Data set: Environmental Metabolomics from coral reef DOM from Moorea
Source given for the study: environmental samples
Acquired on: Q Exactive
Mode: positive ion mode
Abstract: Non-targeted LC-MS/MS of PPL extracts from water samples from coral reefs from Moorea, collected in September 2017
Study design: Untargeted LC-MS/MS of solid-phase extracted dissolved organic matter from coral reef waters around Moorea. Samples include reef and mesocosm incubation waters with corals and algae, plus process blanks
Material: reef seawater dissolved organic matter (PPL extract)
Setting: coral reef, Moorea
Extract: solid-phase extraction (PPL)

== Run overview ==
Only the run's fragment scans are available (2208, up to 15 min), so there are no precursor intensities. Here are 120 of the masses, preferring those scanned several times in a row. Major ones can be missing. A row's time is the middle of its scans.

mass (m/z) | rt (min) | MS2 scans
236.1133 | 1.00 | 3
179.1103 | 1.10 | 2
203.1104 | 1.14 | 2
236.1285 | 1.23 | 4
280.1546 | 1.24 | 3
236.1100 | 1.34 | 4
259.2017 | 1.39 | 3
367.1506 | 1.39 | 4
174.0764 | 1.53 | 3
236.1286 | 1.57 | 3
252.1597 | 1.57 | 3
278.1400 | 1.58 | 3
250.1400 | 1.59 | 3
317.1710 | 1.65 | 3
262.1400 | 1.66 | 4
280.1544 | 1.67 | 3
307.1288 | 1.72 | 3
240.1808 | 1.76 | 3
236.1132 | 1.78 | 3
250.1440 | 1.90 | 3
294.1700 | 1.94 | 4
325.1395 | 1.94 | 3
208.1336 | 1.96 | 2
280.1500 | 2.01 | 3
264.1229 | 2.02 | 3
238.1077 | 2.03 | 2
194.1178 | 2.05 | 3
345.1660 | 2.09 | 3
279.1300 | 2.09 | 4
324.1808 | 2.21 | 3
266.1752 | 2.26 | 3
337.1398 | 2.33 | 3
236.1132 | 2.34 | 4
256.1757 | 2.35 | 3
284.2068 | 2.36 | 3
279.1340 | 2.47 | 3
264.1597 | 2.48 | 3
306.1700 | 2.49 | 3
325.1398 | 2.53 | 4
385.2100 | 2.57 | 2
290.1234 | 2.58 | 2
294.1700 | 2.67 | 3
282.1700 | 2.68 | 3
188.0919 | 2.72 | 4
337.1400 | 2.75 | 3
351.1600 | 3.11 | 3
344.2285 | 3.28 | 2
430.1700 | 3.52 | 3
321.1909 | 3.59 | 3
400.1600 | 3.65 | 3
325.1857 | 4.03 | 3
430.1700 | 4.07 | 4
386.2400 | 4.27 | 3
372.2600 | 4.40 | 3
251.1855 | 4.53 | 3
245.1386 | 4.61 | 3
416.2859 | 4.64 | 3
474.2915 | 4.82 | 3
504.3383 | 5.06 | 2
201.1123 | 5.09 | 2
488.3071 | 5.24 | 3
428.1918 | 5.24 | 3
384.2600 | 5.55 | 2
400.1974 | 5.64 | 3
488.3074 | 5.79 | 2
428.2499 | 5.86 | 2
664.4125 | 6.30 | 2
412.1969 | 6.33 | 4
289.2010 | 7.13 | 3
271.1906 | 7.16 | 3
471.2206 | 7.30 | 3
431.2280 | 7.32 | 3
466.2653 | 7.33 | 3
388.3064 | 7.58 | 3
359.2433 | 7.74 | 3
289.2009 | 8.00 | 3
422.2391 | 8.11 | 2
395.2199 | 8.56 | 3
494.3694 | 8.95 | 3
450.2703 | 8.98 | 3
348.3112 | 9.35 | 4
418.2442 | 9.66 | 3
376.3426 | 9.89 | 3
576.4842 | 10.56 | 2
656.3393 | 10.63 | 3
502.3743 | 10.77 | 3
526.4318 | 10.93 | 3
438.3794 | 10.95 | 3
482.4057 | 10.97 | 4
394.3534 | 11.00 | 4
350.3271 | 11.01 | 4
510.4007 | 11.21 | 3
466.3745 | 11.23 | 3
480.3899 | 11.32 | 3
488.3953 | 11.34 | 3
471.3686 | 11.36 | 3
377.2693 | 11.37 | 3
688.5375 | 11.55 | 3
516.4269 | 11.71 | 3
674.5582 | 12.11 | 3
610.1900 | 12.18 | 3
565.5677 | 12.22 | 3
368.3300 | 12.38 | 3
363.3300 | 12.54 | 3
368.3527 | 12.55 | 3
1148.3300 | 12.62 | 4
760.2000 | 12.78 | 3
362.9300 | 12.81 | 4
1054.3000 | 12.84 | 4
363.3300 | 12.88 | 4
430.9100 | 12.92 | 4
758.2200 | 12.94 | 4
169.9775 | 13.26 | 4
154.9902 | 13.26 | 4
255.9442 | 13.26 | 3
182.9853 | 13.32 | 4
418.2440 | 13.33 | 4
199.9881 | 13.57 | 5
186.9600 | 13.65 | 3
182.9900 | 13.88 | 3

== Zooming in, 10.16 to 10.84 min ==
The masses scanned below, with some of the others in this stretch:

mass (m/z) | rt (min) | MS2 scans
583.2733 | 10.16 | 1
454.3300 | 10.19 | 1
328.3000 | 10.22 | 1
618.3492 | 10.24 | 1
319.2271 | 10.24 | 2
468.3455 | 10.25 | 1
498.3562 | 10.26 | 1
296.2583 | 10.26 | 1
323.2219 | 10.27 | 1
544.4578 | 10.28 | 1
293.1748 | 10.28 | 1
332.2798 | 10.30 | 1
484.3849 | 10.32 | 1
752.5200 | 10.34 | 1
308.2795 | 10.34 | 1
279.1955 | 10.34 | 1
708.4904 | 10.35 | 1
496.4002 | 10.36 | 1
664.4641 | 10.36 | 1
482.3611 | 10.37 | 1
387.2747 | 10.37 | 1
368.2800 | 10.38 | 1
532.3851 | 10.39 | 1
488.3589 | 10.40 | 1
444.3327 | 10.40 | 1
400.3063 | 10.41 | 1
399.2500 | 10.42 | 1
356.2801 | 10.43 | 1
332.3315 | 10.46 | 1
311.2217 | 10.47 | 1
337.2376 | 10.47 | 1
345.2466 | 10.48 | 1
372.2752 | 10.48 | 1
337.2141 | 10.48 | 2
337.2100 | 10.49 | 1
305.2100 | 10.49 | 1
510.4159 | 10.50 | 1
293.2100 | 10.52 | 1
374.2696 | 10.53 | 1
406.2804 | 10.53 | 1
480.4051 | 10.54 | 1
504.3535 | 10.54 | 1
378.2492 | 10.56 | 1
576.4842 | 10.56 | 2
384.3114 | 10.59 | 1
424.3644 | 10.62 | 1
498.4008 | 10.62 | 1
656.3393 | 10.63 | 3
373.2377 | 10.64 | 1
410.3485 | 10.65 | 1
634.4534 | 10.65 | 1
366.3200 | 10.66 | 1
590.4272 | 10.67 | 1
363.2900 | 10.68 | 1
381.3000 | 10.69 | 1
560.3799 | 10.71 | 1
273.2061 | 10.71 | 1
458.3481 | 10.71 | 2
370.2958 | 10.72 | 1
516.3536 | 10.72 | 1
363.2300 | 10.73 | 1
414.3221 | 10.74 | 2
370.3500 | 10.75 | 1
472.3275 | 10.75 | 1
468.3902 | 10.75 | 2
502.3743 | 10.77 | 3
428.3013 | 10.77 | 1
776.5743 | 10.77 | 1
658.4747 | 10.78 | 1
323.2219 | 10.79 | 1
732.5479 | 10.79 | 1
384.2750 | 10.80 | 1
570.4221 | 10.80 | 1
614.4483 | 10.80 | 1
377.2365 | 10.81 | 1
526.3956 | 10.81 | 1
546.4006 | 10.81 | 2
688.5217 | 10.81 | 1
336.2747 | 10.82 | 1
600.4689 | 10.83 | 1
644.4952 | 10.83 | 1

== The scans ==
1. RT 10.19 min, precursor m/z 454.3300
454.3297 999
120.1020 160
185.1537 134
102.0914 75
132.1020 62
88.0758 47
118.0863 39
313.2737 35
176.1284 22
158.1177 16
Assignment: Tentative formulas, best first: C22H49NO6P+ 0.74. Top candidate: [M+H]+ of C22H48NO6P. Under C22H49NO6P+: fragments: 313.2737 C19H37O3+, 185.1537 C11H21O2+, 176.1284 C8H18NO3+, 158.1177 C8H16NO2+, 132.1020 C6H14NO2+, 120.1020 C5H14NO2+, 118.0863 C5H12NO2+, 102.0914 C5H12NO+, 88.0758 C4H10NO+. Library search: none.

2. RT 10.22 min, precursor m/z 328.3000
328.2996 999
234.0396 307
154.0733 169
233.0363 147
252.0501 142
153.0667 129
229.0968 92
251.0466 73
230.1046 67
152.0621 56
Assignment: No formula scored well. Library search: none.

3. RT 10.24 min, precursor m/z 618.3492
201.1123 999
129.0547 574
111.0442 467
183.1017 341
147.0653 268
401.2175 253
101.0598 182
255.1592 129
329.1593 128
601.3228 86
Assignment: Likely (AA-BD)3 cyclic, O=C1CCCCC(=O)OCCCCOC(=O)CCCCC(=O)OCCCCOC(=O)CCCCC(=O)OCCCCO1 (C30H48O12, [M+NH4]+). (p = 0.82).
Structure candidates for C30H48O12 [M+NH4]+, most likely first: (AA-BD)3 cyclic, O=C1CCCCC(=O)OCCCCOC(=O)CCCCC(=O)OCCCCOC(=O)CCCCC(=O)OCCCCO1, p=82%; other, p=18%
Assigned peaks: 601.3228 = C30H49O12+ (loss of NH3); 401.2175 = C20H33O8+; 329.1593 = C16H25O7+; 255.1592 = C14H23O4+; 201.1123 = C10H17O4+; 183.1017 = C10H15O3+; 147.0653 = C6H11O4+; 129.0547 = C6H9O3+; 111.0442 = C6H7O2+; 101.0598 = C5H9O2+

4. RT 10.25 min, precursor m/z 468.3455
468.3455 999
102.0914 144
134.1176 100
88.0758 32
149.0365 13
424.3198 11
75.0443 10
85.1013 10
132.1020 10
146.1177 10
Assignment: Best ion formula, uncertain: C23H51NO6P+. (p = 0.63).
Assigned peaks: 468.3455 = C23H51NO6P+ precursor; 424.3198 = C21H47NO5P+ (loss of C2H4O); 149.0365 = C5H10O3P+; 146.1177 = C7H16NO2+; 134.1176 = C6H16NO2+; 132.1020 = C6H14NO2+; 102.0914 = C5H12NO+; 88.0758 = C4H10NO+; 85.1013 = C6H13+; 75.0443 = C3H7O2+

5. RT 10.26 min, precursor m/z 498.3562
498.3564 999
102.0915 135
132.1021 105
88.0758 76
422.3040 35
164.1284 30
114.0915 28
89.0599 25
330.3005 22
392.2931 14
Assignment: Fragments with one fitting formula: 164.1284 C7H18NO3+, 132.1021 C6H14NO2+, 114.0915 C6H12NO+, 102.0915 C5H12NO+, 89.0599 C4H9O2+, 88.0758 C4H10NO+. Possible markers: 89.0599 (polyethylene glycol unit). Tentative formulas, best first: C24H53NO7P+ 0.26. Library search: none.

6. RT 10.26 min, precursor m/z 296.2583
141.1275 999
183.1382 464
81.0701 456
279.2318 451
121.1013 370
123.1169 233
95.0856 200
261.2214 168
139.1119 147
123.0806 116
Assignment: Ion formula C18H34NO2+; adduct and structure open. (p = 1.00).
Assigned peaks: 279.2318 = C18H31O2+ (loss of NH3); 261.2214 = C18H29O+ (loss of H2O + NH3); 183.1382 = C11H19O2+; 141.1275 = C9H17O+; 139.1119 = C9H15O+; 123.1169 = C9H15+; 123.0806 = C8H11O+; 121.1013 = C9H13+; 95.0856 = C7H11+; 81.0701 = C6H9+

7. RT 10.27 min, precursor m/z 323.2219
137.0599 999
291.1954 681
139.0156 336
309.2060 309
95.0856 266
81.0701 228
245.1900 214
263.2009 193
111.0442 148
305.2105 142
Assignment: C19H31O4+; most likely C19H30O4 as [M+H]+. No structure assigned. (p = 0.75).
Assigned peaks: 309.2060 = C18H29O4+ (loss of CH2); 305.2105 = C19H29O3+ (loss of H2O); 291.1954 = C18H27O3+ (loss of CH4O); 263.2009 = C17H27O2+ (loss of C2H4O2); 245.1900 = C17H25O+ (loss of C2H6O3); 137.0599 = C8H9O2+; 111.0442 = C6H7O2+; 95.0856 = C7H11+; 81.0701 = C6H9+

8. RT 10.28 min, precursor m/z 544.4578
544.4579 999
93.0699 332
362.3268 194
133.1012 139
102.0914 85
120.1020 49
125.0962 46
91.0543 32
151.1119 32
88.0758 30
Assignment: Best ion formula, uncertain: C31H62NO6+. (p = 0.71).
Assigned peaks: 544.4579 = C31H62NO6+ precursor; 362.3268 = C20H44NO4+; 151.1119 = C10H15O+; 133.1012 = C10H13+; 125.0962 = C8H13O+; 120.1020 = C5H14NO2+; 102.0914 = C5H12NO+; 93.0699 = C7H9+; 91.0543 = C7H7+; 88.0758 = C4H10NO+

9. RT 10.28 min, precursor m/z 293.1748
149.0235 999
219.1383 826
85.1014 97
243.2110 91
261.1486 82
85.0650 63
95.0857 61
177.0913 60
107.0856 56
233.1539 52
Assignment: Ion formula C17H25O4+; adduct and structure open. (p = 1.00).
Assigned peaks: 261.1486 = C16H21O3+ (loss of CH4O); 233.1539 = C15H21O2+ (loss of C2H4O2); 219.1383 = C14H19O2+ (loss of C3H6O2); 177.0913 = C11H13O2+; 149.0235 = C8H5O3+; 107.0856 = C8H11+; 95.0857 = C7H11+; 85.1014 = C6H13+; 85.0650 = C5H9O+

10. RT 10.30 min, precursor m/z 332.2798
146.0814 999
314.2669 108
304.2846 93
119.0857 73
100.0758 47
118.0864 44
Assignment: Ion formula C18H38NO4+; adduct and structure open. (p = 0.98).
Assigned peaks: 304.2846 = C17H38NO3+ (loss of CO); 146.0814 = C6H12NO3+; 119.0857 = C9H11+; 118.0864 = C5H12NO2+; 100.0758 = C5H10NO+

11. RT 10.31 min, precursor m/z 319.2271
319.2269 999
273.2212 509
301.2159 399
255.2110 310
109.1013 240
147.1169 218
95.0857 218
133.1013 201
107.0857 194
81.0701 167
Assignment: Ion formula C20H31O3+; adduct and structure open. (p = 1.00).
Assigned peaks: 319.2269 = C20H31O3+ precursor; 301.2159 = C20H29O2+ (loss of H2O); 273.2212 = C19H29O+ (loss of CH2O2); 255.2110 = C19H27+ (loss of CH2O2 + H2O); 147.1169 = C11H15+; 133.1013 = C10H13+; 109.1013 = C8H13+; 107.0857 = C8H11+; 95.0857 = C7H11+; 81.0701 = C6H9+

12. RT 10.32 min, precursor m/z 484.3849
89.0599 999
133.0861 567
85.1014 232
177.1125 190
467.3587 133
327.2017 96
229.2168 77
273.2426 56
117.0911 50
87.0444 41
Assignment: C24H54NO8+; most likely C24H50O8 as [M+NH4]+. No structure assigned. (p = 0.99).
Structure candidates for C24H50O8 [M+NH4]+, most likely first: CCCCCCCCCCOCCOCCOCCOCCOCCOCCOCCO, p=50%; other, p=50%
Assigned peaks: 467.3587 = C24H51O8+ (loss of NH3); 327.2017 = C14H31O8+; 229.2168 = C14H29O2+; 177.1125 = C8H17O4+; 133.0861 = C6H13O3+; 117.0911 = C6H13O2+; 89.0599 = C4H9O2+; 87.0444 = C4H7O2+; 85.1014 = C6H13+

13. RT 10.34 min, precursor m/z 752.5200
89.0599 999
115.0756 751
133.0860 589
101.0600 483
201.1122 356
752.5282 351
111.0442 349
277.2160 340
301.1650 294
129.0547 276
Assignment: Fragments with one fitting formula: 133.0860 C6H13O3+, 129.0547 C6H9O3+, 115.0756 C6H11O2+, 111.0442 C6H7O2+, 101.0600 C5H9O2+, 89.0599 C4H9O2+. Possible markers: 133.0860 (polyethylene glycol unit), 89.0599 (polyethylene glycol unit). Tentative formulas, best first: C40H76NNaO8P+ 0.10. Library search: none.

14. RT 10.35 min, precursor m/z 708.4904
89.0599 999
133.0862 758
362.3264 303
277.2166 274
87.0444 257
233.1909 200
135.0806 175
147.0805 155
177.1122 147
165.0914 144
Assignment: Ion formula C36H70NO12+; adduct and structure open. (p = 0.99).
Assigned peaks: 362.3264 = C20H44NO4+; 277.2166 = C18H29O2+; 233.1909 = C16H25O+; 177.1122 = C8H17O4+; 165.0914 = C10H13O2+; 147.0805 = C10H11O+; 135.0806 = C9H11O+; 133.0862 = C6H13O3+; 89.0599 = C4H9O2+; 87.0444 = C4H7O2+

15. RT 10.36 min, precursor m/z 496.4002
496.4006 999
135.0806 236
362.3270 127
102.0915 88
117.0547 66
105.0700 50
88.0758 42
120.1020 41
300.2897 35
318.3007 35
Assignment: Ion formula C29H54NO5+; adduct and structure open. (p = 1.00).
Assigned peaks: 496.4006 = C29H54NO5+ precursor; 362.3270 = C20H44NO4+; 318.3007 = C18H40NO3+; 300.2897 = C18H38NO2+; 135.0806 = C9H11O+; 120.1020 = C5H14NO2+; 117.0547 = C5H9O3+; 105.0700 = C8H9+; 102.0915 = C5H12NO+; 88.0758 = C4H10NO+

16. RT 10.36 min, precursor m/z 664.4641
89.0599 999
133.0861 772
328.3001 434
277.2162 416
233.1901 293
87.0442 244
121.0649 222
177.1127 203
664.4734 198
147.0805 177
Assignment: Ion formula C34H66NO11+; adduct and structure open. (p = 1.00).
Assigned peaks: 328.3001 = C23H38N+; 277.2162 = C18H29O2+; 233.1901 = C16H25O+; 177.1127 = C8H17O4+; 147.0805 = C10H11O+; 133.0861 = C6H13O3+; 121.0649 = C8H9O+; 89.0599 = C4H9O2+; 87.0442 = C4H7O2+

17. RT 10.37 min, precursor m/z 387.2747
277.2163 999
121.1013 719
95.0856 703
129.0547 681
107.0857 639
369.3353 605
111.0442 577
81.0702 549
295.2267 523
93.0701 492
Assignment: Ion formula C21H39O6+; adduct and structure open. (p = 0.97).
Assigned peaks: 295.2267 = C18H31O3+ (loss of C3H8O3); 277.2163 = C18H29O2+; 129.0547 = C6H9O3+; 121.1013 = C9H13+; 111.0442 = C6H7O2+; 107.0857 = C8H11+; 95.0856 = C7H11+; 93.0701 = C7H9+; 81.0702 = C6H9+

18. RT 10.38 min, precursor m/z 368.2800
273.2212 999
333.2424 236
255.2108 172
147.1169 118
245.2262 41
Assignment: Ion formula C21H38NO4+; adduct and structure open. (p = 1.00).
Assigned peaks: 333.2424 = C21H33O3+ (loss of H2O + NH3); 273.2212 = C19H29O+; 255.2108 = C19H27+; 245.2262 = C18H29+; 147.1169 = C11H15+

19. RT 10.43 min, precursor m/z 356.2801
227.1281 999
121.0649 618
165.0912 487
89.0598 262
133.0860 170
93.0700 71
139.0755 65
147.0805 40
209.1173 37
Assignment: Ion formula C20H38NO4+; adduct and structure open. (p = 1.00).
Assigned peaks: 227.1281 = C12H19O4+; 165.0912 = C10H13O2+; 139.0755 = C8H11O2+; 121.0649 = C8H9O+; 93.0700 = C7H9+

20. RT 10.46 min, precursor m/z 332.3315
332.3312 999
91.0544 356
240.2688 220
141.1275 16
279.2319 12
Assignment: Ion formula C23H42N+; adduct and structure open. (p = 1.00).
Assigned peaks: 332.3312 = C23H42N+ precursor; 240.2688 = C16H34N+ (loss of C7H8); 91.0544 = C7H7+

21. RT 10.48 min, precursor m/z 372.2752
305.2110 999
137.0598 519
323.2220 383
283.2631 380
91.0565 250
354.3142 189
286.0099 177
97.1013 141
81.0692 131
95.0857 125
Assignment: C20H38NO5+; most likely C20H34O5 as [M+NH4]+. No structure assigned. (p = 0.94).
Structure candidates for C20H34O5 [M+NH4]+, most likely first: COC(=O)CCCCCCCCCCCCC1(O)OC(=O)C(C)=C1C, p=8%; COC1(CCCCCCCCCCCCC(=O)O)OC(=O)C(C)=C1C (in silico), p=7%; other, p=85%
Assigned peaks: 323.2220 = C19H31O4+; 305.2110 = C19H29O3+; 283.2631 = C18H35O2+ (loss of C2H3NO3); 137.0598 = C8H9O2+; 97.1013 = C7H13+; 95.0857 = C7H11+; 81.0692 = C6H9+

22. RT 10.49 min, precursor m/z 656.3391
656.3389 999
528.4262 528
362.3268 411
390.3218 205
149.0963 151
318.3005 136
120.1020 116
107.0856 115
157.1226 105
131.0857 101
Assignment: Fragments with one fitting formula: 157.1226 C9H17O2+, 149.0963 C10H13O+, 131.0857 C10H11+, 120.1020 C5H14NO2+, 107.0856 C8H11+. No formula scored well. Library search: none.

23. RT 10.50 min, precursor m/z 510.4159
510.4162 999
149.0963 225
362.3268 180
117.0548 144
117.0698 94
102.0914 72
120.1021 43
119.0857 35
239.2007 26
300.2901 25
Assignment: Ion formula C30H56NO5+; adduct and structure open. (p = 0.97).
Assigned peaks: 510.4162 = C30H56NO5+ precursor; 362.3268 = C20H44NO4+; 300.2901 = C18H38NO2+; 239.2007 = C15H27O2+; 149.0963 = C10H13O+; 120.1021 = C5H14NO2+; 119.0857 = C9H11+; 117.0698 = C9H9+; 117.0548 = C5H9O3+; 102.0914 = C5H12NO+

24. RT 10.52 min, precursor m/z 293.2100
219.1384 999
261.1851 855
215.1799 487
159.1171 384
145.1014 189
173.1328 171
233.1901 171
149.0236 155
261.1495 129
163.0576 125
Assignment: Fragments with one fitting formula: 173.1328 C13H17+, 159.1171 C12H15+, 145.1014 C11H13+. No formula scored well. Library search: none.

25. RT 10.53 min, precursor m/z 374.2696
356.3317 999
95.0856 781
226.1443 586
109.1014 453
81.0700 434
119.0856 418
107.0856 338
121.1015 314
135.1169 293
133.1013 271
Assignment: Best ion formula, uncertain: C23H36NO3+. (p = 0.72).
Assigned peaks: 226.1443 = C12H20NO3+; 135.1169 = C10H15+; 133.1013 = C10H13+; 121.1015 = C9H13+; 119.0856 = C9H11+; 109.1014 = C8H13+; 107.0856 = C8H11+; 95.0856 = C7H11+; 81.0700 = C6H9+

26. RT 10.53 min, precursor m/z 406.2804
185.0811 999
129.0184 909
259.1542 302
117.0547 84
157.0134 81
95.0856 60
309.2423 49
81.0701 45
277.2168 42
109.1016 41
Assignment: C20H40NO7+; most likely C20H36O7 as [M+NH4]+. No structure assigned. (p = 0.97).
Structure candidates for C20H36O7 [M+NH4]+, most likely first: CCCCCCOC(=O)C(O)(CC(=O)OCCCC)CC(=O)OCCCC, p=28%; CCCCCCOC(=O)CC(O)(CC(=O)OCCCC)C(=O)OCCCC (in silico), p=15%; tributyl 2-ethoxypropane-1,2,3-tricarboxylate, CCCCOC(=O)CC(CC(=O)OCCCC)(OCC)C(=O)OCCCC, p=4%; other, p=53%
Assigned peaks: 309.2423 = C19H33O3+; 277.2168 = C18H29O2+; 259.1542 = C13H23O5+; 185.0811 = C9H13O4+; 157.0134 = C6H5O5+; 129.0184 = C5H5O4+; 117.0547 = C5H9O3+; 109.1016 = C8H13+; 95.0856 = C7H11+; 81.0701 = C6H9+

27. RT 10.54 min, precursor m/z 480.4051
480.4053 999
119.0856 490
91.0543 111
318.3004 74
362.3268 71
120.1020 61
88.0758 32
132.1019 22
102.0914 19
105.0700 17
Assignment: Ion formula C29H54NO4+; adduct and structure open. (p = 0.97).
Assigned peaks: 480.4053 = C29H54NO4+ precursor; 362.3268 = C20H44NO4+; 318.3004 = C18H40NO3+; 132.1019 = C6H14NO2+; 120.1020 = C5H14NO2+; 119.0856 = C9H11+; 91.0543 = C7H7+; 88.0758 = C4H10NO+

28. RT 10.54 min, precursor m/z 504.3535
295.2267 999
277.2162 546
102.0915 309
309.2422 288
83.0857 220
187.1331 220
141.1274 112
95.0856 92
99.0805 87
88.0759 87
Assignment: Ion formula C26H50NO8+; adduct and structure open. (p = 0.91).
Assigned peaks: 309.2422 = C19H33O3+; 295.2267 = C18H31O3+; 277.2162 = C18H29O2+; 187.1331 = C10H19O3+; 141.1274 = C9H17O+; 99.0805 = C6H11O+; 95.0856 = C7H11+; 83.0857 = C6H11+

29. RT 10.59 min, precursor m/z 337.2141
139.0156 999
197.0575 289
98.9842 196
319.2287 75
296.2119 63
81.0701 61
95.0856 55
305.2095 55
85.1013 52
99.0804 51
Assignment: Tentative formulas, best first: C16H34O5P+ 0.52. Top candidate: [M+H]+ of C16H33O5P. Under C16H34O5P+: assigned product ions: 197.0575 C6H14O5P+, 139.0156 C3H8O4P+, 99.0804 C6H11O+, 98.9842 H4O4P+, 95.0856 C7H11+, 85.1013 C6H13+, 81.0701 C6H9+. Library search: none.

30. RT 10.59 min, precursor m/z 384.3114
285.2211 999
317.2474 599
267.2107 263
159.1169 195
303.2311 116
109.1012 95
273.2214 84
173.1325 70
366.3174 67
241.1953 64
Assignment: Best ion formula, uncertain: C22H42NO4+. (p = 0.80).
Assigned peaks: 317.2474 = C21H33O2+; 285.2211 = C20H29O+; 273.2214 = C19H29O+; 267.2107 = C20H27+; 173.1325 = C13H17+; 159.1169 = C12H15+; 109.1012 = C8H13+

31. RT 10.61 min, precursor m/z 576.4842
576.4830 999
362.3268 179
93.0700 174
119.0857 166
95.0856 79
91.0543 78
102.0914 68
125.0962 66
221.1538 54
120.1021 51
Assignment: Formula only (level 4): ion C32H66NO7+; adduct uncertain.
Assigned peaks: 576.4830 = C32H66NO7+ precursor; 362.3268 = C20H44NO4+; 221.1538 = C14H21O2+; 125.0962 = C8H13O+; 119.0857 = C9H11+; 95.0856 = C7H11+; 93.0700 = C7H9+; 91.0543 = C7H7+

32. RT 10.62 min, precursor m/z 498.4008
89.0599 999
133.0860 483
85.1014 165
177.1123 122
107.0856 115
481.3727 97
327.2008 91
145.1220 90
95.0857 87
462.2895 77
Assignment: C25H56NO8+; most likely C25H52O8 as [M+NH4]+. No structure assigned. (p = 0.95).
Structure candidates for C25H52O8 [M+NH4]+, most likely first: CCCCCCCCCCCOCCOCCOCCOCCOCCOCCOCCO, p=37%; other, p=63%
Assigned peaks: 481.3727 = C25H53O8+ (loss of NH3); 327.2008 = C14H31O8+; 177.1123 = C8H17O4+; 145.1220 = C8H17O2+; 133.0860 = C6H13O3+; 107.0856 = C8H11+; 95.0857 = C7H11+; 89.0599 = C4H9O2+; 85.1014 = C6H13+

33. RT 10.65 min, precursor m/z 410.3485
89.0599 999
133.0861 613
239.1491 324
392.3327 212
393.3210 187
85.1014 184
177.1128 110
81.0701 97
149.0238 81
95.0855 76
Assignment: C21H48NO6+; most likely C21H44O6 as [M+NH4]+. No structure assigned. (p = 0.94).
Structure candidates for C21H44O6 [M+NH4]+, most likely first: 2-[2-[2-[2-(2-undecoxyethoxy)ethoxy]ethoxy]ethoxy]ethanol, CCCCCCCCCCCOCCOCCOCCOCCOCCO, p=22%; CCCCCCCCCC(C)OCCOCCOCCOCCOCCO, p=13%; other, p=65%
Assigned peaks: 393.3210 = C21H45O6+ (loss of NH3); 239.1491 = C10H23O6+; 95.0855 = C7H11+; 85.1014 = C6H13+; 81.0701 = C6H9+

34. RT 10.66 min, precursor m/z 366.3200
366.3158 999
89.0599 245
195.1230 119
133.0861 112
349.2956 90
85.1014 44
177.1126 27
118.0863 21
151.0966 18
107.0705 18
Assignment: Fragments with one fitting formula: 151.0966 C6H15O4+, 133.0861 C6H13O3+, 118.0863 C5H12NO2+, 107.0705 C4H11O3+, 89.0599 C4H9O2+, 85.1014 C6H13+. Possible markers: 133.0861 (polyethylene glycol unit), 89.0599 (polyethylene glycol unit). No formula scored well. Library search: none.

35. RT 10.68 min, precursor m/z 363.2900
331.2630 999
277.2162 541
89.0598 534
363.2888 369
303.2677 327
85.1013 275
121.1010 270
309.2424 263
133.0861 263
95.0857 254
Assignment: Ion formula C23H39O3+; adduct and structure open. (p = 0.98).
Assigned peaks: 363.2888 = C23H39O3+ precursor; 331.2630 = C22H35O2+ (loss of CH4O); 309.2424 = C19H33O3+ (loss of C4H6); 303.2677 = C21H35O+ (loss of C2H4O2); 277.2162 = C18H29O2+ (loss of C5H10O); 121.1010 = C9H13+; 95.0857 = C7H11+; 85.1013 = C6H13+

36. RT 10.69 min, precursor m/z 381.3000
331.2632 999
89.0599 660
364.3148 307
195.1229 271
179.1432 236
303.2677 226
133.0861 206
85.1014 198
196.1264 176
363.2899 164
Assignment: C23H41O4+; most likely C23H40O4 as [M+H]+. No structure assigned. (p = 0.85).
Assigned peaks: 363.2899 = C23H39O3+ (loss of H2O); 331.2632 = C22H35O2+; 303.2677 = C21H35O+ (loss of C2H6O3); 179.1432 = C12H19O+; 85.1014 = C6H13+

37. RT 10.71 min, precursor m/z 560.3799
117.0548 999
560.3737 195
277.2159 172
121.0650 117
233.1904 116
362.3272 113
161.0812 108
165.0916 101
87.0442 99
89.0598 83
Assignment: C29H54NO9+; most likely C29H50O9 as [M+NH4]+. No structure assigned. (p = 0.97).
Structure candidates for C29H50O9 [M+NH4]+, most likely first: COC(=O)COCCOCCOCCOCCOCCOCCOc1ccc(C(C)(C)CC(C)(C)C)cc1 (in silico), p=22%; CCCCCCCCc1ccc(OCCOCCOCCOCCOCCOCCOCC(=O)OC)cc1, p=4%; other, p=74%
Assigned peaks: 560.3737 = C29H54NO9+ precursor; 362.3272 = C20H44NO4+; 277.2159 = C18H29O2+; 233.1904 = C16H25O+; 165.0916 = C10H13O2+; 161.0812 = C7H13O4+; 121.0650 = C8H9O+; 117.0548 = C5H9O3+; 89.0598 = C4H9O2+; 87.0442 = C4H7O2+

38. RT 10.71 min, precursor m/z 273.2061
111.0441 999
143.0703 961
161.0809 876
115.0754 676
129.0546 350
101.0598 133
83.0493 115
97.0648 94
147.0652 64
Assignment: C15H29O4+; most likely C15H28O4 as [M+H]+. No structure assigned. (p = 0.99).
Assigned peaks: 161.0809 = C7H13O4+; 147.0652 = C6H11O4+; 143.0703 = C7H11O3+; 129.0546 = C6H9O3+; 115.0754 = C6H11O2+; 111.0441 = C6H7O2+; 101.0598 = C5H9O2+; 97.0648 = C6H9O+; 83.0493 = C5H7O+

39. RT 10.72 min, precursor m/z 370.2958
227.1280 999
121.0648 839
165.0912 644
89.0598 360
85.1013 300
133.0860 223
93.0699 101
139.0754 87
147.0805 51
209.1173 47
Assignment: C21H40NO4+; most likely C21H36O4 as [M+NH4]+. No structure assigned. (p = 0.99). Class: Phenol ethers.
Structure candidates for C21H36O4 [M+NH4]+, most likely first: CCCCCCC(C)(C)c1ccc(OCCOCCOCCO)cc1, p=29%; other, p=71%
Assigned peaks: 227.1280 = C12H19O4+; 165.0912 = C10H13O2+; 147.0805 = C10H11O+; 139.0754 = C8H11O2+; 121.0648 = C8H9O+; 93.0699 = C7H9+; 85.1013 = C6H13+

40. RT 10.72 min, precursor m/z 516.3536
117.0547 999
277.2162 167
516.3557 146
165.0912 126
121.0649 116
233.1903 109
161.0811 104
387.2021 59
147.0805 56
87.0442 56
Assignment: C27H50NO8+; most likely C27H46O8 as [M+NH4]+. No structure assigned. (p = 1.00).
Structure candidates for C27H46O8 [M+NH4]+, most likely first: COC(=O)COCCOCCOCCOCCOCCOc1ccc(C(C)(C)CC(C)(C)C)cc1 (in silico), p=23%; other, p=77%
Assigned peaks: 516.3557 = C27H50NO8+ precursor; 387.2021 = C19H31O8+; 277.2162 = C18H29O2+; 233.1903 = C16H25O+; 165.0912 = C10H13O2+; 161.0811 = C7H13O4+; 147.0805 = C10H11O+; 121.0649 = C8H9O+; 117.0547 = C5H9O3+; 87.0442 = C4H7O2+

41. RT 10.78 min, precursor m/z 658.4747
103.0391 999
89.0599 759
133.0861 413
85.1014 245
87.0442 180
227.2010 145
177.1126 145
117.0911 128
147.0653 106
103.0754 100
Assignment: [M+NH4]+ of C32H64O12; a weak lead is CCCCCCCCCCCCOCCOCCOCCOCCOCCOCCOCCOCCOCCOCC(=O)O or something close to it. (p = 0.59).
Assigned peaks: 227.2010 = C14H27O2+; 177.1126 = C8H17O4+; 147.0653 = C6H11O4+; 133.0861 = C6H13O3+; 117.0911 = C6H13O2+; 103.0754 = C5H11O2+; 103.0391 = C4H7O3+; 89.0599 = C4H9O2+; 87.0442 = C4H7O2+; 85.1014 = C6H13+

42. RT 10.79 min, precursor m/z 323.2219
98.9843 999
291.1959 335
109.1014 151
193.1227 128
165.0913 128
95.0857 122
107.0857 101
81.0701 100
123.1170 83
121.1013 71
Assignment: Best ion formula, uncertain: C19H31O4+. (p = 0.72).
Assigned peaks: 291.1959 = C18H27O3+ (loss of CH4O); 193.1227 = C12H17O2+; 165.0913 = C10H13O2+; 123.1170 = C9H15+; 121.1013 = C9H13+; 109.1014 = C8H13+; 107.0857 = C8H11+; 95.0857 = C7H11+; 81.0701 = C6H9+

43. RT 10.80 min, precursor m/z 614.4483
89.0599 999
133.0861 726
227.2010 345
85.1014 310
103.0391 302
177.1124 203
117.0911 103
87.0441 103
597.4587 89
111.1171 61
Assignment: C30H64NO11+; most likely C30H60O11 as [M+NH4]+. No structure assigned. A better scan would help confirm this. (p = 0.89).
Structure candidates for C30H60O11 [M+NH4]+, most likely first: CCCCCCCCCCCOCCOCCOCCOCCOCCOCCOCCOCCOCCC(=O)O (in silico), p=10%; CCCCCCCCCCCC(=O)OCCOCCOCCOCCOCCOCCOCCOCCOCCO, p=6%; CCCCCCCCCCCOCCOCCOCCOCCOCCOCCOCCOCCOCC(=O)OC (in silico), p=5%; other, p=79%
Assigned peaks: 227.2010 = C14H27O2+; 177.1124 = C8H17O4+; 133.0861 = C6H13O3+; 117.0911 = C6H13O2+; 111.1171 = C8H15+; 103.0391 = C4H7O3+; 89.0599 = C4H9O2+; 87.0441 = C4H7O2+; 85.1014 = C6H13+

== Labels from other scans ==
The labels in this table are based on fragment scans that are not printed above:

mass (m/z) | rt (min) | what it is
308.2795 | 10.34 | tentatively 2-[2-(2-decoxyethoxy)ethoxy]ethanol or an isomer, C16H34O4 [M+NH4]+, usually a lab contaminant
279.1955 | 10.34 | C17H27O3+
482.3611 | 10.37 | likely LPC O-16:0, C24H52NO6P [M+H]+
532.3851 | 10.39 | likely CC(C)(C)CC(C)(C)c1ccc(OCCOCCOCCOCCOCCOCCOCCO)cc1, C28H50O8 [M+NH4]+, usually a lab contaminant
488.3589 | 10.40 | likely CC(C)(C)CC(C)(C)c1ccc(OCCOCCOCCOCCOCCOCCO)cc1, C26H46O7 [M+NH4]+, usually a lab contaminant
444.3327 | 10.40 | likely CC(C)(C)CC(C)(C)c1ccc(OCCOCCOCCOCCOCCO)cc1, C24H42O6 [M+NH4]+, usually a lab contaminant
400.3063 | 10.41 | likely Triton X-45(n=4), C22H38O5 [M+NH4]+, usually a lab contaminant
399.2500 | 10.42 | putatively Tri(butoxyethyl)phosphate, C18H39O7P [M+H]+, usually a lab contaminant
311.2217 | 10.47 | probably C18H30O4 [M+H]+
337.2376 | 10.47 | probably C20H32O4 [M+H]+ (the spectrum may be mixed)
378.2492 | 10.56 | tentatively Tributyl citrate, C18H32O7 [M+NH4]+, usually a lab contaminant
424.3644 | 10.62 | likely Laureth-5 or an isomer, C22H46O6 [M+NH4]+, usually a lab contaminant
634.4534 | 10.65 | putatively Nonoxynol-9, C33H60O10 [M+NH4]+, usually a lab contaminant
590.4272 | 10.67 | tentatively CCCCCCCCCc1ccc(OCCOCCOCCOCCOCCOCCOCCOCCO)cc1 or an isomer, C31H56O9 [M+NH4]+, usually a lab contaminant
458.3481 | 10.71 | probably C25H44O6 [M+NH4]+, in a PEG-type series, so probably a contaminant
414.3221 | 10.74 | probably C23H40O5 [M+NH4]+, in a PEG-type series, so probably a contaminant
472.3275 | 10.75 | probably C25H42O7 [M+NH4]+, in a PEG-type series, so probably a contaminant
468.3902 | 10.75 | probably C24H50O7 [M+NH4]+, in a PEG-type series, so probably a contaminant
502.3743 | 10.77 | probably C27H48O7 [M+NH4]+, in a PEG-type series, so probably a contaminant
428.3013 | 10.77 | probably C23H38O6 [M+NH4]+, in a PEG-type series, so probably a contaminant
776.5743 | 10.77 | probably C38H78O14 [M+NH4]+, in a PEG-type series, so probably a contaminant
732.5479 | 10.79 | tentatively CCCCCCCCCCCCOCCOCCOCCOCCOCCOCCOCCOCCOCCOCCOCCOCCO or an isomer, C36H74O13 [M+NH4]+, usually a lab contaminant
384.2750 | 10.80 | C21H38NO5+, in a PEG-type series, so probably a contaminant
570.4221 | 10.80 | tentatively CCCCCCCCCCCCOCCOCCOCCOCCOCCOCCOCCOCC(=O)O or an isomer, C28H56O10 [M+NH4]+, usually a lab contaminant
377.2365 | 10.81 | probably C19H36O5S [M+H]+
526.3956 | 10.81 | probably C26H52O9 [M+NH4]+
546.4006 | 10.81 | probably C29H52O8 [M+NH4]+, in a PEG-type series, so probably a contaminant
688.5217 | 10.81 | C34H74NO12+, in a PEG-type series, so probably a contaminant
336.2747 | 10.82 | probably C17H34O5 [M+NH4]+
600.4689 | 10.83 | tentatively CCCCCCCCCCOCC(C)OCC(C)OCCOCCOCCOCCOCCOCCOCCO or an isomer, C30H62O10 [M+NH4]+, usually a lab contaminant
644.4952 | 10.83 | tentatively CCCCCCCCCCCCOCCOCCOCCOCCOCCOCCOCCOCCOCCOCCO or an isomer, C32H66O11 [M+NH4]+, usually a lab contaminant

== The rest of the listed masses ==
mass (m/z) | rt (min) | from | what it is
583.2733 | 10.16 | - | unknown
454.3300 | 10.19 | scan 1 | unknown
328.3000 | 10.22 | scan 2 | unknown
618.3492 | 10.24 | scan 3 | likely (AA-BD)3 cyclic, C30H48O12 [M+NH4]+, usually a lab contaminant
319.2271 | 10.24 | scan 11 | C20H31O3+
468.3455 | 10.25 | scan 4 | tentatively C23H51NO6P+
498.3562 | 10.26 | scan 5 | unknown
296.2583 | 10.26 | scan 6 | C18H34NO2+
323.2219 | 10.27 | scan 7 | probably C19H30O4 [M+H]+
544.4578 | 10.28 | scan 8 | tentatively C31H62NO6+
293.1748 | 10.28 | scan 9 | C17H25O4+
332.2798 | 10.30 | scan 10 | C18H38NO4+
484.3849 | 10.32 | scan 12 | probably C24H50O8 [M+NH4]+
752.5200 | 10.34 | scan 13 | unknown
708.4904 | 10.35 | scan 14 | C36H70NO12+
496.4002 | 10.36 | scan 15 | C29H54NO5+
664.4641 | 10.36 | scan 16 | C34H66NO11+
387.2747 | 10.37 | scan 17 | C21H39O6+
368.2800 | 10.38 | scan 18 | C21H38NO4+
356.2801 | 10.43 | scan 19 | C20H38NO4+, in a PEG-type series, so probably a contaminant
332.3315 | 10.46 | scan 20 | C23H42N+
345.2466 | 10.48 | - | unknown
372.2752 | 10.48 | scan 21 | probably C20H34O5 [M+NH4]+
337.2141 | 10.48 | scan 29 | unknown
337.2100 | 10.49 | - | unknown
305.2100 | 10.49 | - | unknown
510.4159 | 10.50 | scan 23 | C30H56NO5+
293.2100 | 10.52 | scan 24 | unknown
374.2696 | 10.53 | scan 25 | tentatively C23H36NO3+
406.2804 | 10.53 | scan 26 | probably C20H36O7 [M+NH4]+
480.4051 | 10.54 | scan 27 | C29H54NO4+
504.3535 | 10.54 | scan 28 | C26H50NO8+
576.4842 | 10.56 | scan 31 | C32H66NO7+
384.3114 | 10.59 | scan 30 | tentatively C22H42NO4+
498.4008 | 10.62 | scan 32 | probably C25H52O8 [M+NH4]+
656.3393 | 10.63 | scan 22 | unknown
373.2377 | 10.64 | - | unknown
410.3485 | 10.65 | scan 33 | probably C21H44O6 [M+NH4]+
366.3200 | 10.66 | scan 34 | unknown
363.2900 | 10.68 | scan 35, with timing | probably [M+H-H2O]+ of the molecule that gives 381.3000 (C23H40O4)
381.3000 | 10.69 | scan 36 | probably C23H40O4 [M+H]+
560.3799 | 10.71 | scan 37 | probably C29H50O9 [M+NH4]+, in a PEG-type series, so probably a contaminant
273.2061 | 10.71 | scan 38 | probably C15H28O4 [M+H]+
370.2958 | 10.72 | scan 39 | probably C21H36O4 [M+NH4]+, in a PEG-type series, so probably a contaminant
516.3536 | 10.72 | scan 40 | probably C27H46O8 [M+NH4]+, in a PEG-type series, so probably a contaminant
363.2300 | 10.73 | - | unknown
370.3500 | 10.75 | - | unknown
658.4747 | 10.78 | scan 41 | tentatively CCCCCCCCCCCCOCCOCCOCCOCCOCCOCCOCCOCCOCCOCC(=O)O or an isomer, C32H64O12 [M+NH4]+, usually a lab contaminant
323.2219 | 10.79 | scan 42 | tentatively C19H31O4+
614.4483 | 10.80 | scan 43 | probably C30H60O11 [M+NH4]+

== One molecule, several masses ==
- At 10.69 min, 2 masses probably come from one molecule, C23H40O4: 381.3000 [M+H]+ and 363.2900 [M+H-H2O]+.